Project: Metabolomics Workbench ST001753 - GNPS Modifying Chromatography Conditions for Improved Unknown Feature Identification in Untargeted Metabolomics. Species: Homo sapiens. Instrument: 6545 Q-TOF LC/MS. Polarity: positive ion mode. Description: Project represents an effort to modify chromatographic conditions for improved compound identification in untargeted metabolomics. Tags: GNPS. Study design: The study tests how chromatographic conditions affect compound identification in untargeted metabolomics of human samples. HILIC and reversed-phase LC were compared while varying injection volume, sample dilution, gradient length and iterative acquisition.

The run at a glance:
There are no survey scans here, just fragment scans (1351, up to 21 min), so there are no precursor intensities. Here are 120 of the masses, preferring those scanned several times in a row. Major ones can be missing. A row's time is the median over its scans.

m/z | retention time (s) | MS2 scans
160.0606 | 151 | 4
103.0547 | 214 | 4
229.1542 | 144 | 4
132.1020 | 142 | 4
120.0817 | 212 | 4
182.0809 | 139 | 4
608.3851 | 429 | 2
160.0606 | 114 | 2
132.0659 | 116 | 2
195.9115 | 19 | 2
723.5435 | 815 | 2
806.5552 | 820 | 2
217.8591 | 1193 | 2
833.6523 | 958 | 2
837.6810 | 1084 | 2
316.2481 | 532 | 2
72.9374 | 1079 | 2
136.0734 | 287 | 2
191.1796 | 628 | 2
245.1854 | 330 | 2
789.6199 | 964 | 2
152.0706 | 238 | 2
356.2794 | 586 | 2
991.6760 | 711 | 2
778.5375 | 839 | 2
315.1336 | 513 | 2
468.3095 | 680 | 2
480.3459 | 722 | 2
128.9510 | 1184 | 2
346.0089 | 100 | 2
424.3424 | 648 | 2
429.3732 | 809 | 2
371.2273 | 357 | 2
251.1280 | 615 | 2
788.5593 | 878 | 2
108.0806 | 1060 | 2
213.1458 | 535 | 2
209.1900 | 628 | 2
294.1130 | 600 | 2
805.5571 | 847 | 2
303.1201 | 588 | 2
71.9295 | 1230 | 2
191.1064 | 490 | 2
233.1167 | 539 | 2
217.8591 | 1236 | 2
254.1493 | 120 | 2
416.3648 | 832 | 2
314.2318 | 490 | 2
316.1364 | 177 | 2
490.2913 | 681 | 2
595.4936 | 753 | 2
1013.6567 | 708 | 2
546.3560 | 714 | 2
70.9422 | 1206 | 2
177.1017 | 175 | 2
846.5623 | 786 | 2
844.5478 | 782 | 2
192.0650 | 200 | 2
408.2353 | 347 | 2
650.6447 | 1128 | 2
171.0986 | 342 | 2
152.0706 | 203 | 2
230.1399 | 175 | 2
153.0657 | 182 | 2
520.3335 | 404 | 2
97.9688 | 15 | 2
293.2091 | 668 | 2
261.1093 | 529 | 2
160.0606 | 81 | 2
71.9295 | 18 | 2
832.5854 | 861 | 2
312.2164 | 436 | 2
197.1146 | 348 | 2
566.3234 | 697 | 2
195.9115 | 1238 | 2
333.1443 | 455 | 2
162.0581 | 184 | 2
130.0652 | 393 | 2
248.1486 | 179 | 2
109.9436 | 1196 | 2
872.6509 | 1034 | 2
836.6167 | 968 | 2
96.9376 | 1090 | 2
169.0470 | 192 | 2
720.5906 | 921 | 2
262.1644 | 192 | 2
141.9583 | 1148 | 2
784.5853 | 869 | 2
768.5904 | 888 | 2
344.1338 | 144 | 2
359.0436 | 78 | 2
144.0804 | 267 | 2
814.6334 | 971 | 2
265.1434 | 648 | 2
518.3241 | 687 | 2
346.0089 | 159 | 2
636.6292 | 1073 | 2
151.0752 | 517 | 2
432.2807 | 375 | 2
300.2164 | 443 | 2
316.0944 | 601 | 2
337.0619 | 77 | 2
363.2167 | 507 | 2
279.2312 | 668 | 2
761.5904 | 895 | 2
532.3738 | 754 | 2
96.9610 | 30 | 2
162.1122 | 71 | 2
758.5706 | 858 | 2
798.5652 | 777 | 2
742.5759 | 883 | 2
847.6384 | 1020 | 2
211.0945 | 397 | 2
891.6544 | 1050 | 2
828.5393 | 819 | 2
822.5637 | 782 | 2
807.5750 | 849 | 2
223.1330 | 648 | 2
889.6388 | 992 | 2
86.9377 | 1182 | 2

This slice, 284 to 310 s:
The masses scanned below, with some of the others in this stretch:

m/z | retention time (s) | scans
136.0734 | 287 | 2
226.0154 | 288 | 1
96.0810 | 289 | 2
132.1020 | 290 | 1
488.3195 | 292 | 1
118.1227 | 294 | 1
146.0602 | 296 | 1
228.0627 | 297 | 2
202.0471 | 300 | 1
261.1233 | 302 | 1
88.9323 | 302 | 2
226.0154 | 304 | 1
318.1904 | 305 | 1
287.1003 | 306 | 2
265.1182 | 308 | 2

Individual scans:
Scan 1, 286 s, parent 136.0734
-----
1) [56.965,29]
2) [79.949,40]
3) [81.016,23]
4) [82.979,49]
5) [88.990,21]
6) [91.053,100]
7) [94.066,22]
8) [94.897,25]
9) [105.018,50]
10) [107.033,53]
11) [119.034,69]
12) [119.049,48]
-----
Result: Ion formula C6H11NNaO+; adduct and structure open. Another ion of the same compound would help confirm this.

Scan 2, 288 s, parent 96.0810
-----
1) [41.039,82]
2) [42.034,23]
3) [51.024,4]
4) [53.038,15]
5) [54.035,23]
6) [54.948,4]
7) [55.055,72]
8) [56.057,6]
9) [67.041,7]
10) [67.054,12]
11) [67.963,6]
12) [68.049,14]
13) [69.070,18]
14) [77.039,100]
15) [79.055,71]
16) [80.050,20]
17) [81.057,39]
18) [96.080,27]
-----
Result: Ion formula C6H10N+; adduct and structure open.
Annotated peaks:
  m/z 41.039 C3H5+
  m/z 42.034 C2H4N+
  m/z 51.024 C4H3+
  m/z 53.038 C4H5+
  m/z 54.035 C3H4N+
  m/z 55.055 C4H7+
  m/z 67.054 C5H7+
  m/z 68.049 C4H6N+
  m/z 69.070 C5H9+
  m/z 79.055 C6H7+
  m/z 80.050 C5H6N+
  m/z 96.080 C6H10N+ precursor

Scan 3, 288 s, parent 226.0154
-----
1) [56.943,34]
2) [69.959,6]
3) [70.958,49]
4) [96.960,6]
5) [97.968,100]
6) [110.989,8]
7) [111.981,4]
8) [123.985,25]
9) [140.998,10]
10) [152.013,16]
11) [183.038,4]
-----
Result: Reads as inorganic or metal-containing ion.

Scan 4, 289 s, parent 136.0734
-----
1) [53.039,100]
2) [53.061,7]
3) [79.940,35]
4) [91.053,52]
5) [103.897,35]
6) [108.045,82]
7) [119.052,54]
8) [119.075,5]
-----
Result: Ion formula C6H11NNaO+; adduct and structure open. Another ion of the same compound would help confirm this.

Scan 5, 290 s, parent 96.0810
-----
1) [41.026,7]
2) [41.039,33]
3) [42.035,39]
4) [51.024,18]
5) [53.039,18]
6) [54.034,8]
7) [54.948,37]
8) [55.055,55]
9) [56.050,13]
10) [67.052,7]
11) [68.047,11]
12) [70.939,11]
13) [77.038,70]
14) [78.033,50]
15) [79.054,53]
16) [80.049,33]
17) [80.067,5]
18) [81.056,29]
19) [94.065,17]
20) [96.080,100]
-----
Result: Ion formula probably C6H10N+. Another ion of the same compound would help confirm this.

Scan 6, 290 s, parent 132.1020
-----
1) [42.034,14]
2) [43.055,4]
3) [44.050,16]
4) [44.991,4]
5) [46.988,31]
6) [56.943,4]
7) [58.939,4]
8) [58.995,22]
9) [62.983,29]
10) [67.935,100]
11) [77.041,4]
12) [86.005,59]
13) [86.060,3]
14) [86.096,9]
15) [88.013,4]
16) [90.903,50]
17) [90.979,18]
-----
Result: Ion formula C6H14NO2+; adduct and structure open. This scan alone may not settle the call. Some main peaks are unassigned, so the spectrum may be mixed.

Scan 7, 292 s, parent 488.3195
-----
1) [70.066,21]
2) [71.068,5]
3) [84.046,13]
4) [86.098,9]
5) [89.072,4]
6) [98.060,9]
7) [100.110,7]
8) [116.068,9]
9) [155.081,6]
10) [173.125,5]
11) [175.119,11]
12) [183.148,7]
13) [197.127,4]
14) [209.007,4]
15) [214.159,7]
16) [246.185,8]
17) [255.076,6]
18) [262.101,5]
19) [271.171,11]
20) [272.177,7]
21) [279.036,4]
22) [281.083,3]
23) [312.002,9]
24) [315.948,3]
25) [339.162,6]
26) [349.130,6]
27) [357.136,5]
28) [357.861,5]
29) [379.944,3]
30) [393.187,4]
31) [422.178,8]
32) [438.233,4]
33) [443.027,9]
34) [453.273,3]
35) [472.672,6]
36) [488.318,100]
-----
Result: By mass alone: 98.060 C5H8NO+, 70.066 C4H8N+. Often a marker: 70.066 (proline immonium); isomers are possible. Formula: undetermined. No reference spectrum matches.

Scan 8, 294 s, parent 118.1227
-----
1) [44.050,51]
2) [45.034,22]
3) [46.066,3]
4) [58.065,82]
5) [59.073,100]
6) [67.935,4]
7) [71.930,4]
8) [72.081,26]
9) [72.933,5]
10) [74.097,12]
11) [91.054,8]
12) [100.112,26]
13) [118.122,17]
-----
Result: [M+H]+ of C6H15NO; a weak lead is N,N-Diethylethanolamine, CCN(CC)CCO or something close to it. Class: Organonitrogen compounds.
Possible structures for C6H15NO [M+H]+ (probability):
  N,N-Diethylethanolamine, CCN(CC)CCO, p=0.40
  other, p=0.60
Annotated peaks:
  m/z 44.050 C2H6N+
  m/z 45.034 C2H5O+
  m/z 58.065 C3H8N+
  m/z 72.081 C4H10N+
  m/z 74.097 C4H12N+
  m/z 100.112 C6H14N+
  m/z 118.122 C6H16NO+ precursor

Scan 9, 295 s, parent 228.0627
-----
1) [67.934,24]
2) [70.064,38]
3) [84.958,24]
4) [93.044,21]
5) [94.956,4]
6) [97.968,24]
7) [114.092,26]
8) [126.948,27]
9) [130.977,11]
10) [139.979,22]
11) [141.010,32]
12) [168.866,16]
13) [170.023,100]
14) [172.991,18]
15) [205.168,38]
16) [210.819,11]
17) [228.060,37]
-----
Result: By mass alone: 114.092 C6H12NO+, 93.044 C5H5N2+. Formula: undetermined. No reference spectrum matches.

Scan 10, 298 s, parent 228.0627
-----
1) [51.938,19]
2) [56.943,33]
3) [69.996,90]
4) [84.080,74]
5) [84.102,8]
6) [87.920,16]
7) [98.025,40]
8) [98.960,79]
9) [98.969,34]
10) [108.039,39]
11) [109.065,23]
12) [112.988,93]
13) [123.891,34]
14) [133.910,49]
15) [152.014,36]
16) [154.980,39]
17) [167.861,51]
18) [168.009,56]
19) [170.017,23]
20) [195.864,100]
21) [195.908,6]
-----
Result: By mass alone: 109.065 C7H9O+, 84.080 C5H10N+. Often a marker: 84.080 (lysine or pipecolate immonium); isomers are possible. Formula: undetermined. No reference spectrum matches.

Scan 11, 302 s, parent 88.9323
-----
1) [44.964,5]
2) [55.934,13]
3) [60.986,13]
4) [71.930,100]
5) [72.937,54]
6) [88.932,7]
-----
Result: Reads as inorganic or metal-containing ion.

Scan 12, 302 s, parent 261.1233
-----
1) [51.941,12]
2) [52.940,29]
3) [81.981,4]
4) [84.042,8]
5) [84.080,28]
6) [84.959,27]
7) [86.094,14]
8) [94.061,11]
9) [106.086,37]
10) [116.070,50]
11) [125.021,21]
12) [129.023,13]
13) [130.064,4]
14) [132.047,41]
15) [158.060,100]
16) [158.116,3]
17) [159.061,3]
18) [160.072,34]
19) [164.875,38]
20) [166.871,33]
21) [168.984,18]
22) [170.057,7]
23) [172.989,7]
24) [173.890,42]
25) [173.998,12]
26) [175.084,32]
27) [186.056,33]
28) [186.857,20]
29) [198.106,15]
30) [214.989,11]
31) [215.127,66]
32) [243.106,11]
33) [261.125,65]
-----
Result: By mass alone: 116.070 C5H10NO2+, 106.086 C4H12NO2+, 84.080 C5H10N+. Often a marker: 84.080 (lysine or pipecolate immonium); isomers are possible. Formula: undetermined. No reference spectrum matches.

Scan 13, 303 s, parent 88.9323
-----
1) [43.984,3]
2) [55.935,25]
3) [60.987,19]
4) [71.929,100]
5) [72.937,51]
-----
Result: Reads as inorganic or metal-containing ion.

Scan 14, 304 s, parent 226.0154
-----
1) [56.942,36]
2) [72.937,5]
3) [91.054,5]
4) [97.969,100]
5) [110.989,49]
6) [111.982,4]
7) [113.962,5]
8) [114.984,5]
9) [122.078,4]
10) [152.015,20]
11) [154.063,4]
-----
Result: Reads as inorganic or metal-containing ion.

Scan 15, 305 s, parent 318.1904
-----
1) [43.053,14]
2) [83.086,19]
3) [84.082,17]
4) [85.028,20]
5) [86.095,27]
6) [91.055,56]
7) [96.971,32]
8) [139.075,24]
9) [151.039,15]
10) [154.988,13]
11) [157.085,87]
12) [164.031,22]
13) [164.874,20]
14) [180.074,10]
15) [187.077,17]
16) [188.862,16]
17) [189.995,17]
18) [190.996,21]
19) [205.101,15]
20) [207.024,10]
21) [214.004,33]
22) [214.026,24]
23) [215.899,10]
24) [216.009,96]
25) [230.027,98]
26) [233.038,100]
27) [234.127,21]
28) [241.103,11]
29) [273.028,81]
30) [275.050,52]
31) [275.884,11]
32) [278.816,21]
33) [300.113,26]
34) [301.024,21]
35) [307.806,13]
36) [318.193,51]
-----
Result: By mass alone: 85.028 C4H5O2+, 83.086 C6H11+. Formula: undetermined. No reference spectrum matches.

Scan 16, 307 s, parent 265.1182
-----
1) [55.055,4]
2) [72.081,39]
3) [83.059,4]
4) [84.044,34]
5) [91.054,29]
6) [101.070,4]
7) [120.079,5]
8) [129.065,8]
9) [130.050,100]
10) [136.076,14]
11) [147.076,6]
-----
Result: Level 2: Phenylacetylglutamine | C13H16N2O4 | [M+H]+ | NC(=O)CCC(NC(=O)Cc1ccccc1)C(=O)O.
Annotated peaks:
  m/z 83.059 C4H7N2+
  m/z 84.044 C4H6NO+
  m/z 91.054 C7H7+ benzyl/tropylium
  m/z 129.065 C5H9N2O2+
  m/z 130.050 C5H8NO3+ (piece *C(CCC(N)=O)C(=O)O)
  m/z 136.076 C8H10NO+ (piece *NC(=O)Cc1ccccc1)
  m/z 147.076 C5H11N2O3+ (piece *NC(CCC(N)=O)C(=O)O)

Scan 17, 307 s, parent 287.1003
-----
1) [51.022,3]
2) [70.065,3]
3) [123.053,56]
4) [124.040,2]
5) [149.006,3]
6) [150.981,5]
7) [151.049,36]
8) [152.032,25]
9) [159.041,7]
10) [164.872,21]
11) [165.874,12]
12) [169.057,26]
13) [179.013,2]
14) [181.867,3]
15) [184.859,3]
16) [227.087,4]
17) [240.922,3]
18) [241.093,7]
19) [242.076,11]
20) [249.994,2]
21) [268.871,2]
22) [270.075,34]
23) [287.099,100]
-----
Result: Elutes with scan 16, and the two masses fit one molecule, C13H16N2O4, as [M+H]+ there and [M+Na]+ here. [M+Na]+ of C13H16N2O4, probably Phenylacetylglutamine, NC(=O)CCC(NC(=O)Cc1ccccc1)C(=O)O. Another ion of the same compound would help confirm this.
Annotated peaks:
  m/z 51.022 C4H3+
  m/z 70.065 C4H8N+
  m/z 123.053 C4H8N2NaO+
  m/z 124.040 C6H6NO2+
  m/z 151.049 C5H8N2NaO2+
  m/z 152.032 C5H7NNaO3+
  m/z 159.041 C8H8NaO2+
  m/z 169.057 C5H10N2NaO3+
  m/z 287.099 C13H16N2NaO4+ precursor

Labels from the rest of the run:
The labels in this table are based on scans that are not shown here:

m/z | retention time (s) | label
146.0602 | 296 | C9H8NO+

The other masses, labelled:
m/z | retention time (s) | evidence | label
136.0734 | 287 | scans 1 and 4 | probably C6H11NNaO+
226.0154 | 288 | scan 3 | probably an inorganic or metal-containing ion
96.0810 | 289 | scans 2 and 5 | C6H10N+
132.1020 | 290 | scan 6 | probably C6H14NO2+ (the spectrum may be mixed)
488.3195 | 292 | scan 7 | unknown
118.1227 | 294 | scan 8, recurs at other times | tentatively N,N-Diethylethanolamine or an isomer, C6H15NO [M+H]+, usually a lab contaminant (perhaps background, or a peak's tail)
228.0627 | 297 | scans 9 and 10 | unknown
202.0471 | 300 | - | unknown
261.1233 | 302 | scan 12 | unknown
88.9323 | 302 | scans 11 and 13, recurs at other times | probably an inorganic or metal-containing ion (perhaps background, or a peak's tail)
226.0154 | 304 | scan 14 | probably an inorganic or metal-containing ion
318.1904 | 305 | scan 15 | unknown
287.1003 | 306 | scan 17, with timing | probably [M+Na]+ of the molecule that gives 265.1182 (putatively Phenylacetylglutamine)
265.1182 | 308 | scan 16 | putatively Phenylacetylglutamine, C13H16N2O4 [M+H]+

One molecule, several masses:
- At 308 s, 2 masses probably come from one molecule, putatively Phenylacetylglutamine (C13H16N2O4): 265.1182 [M+H]+ and 287.1003 [M+Na]+.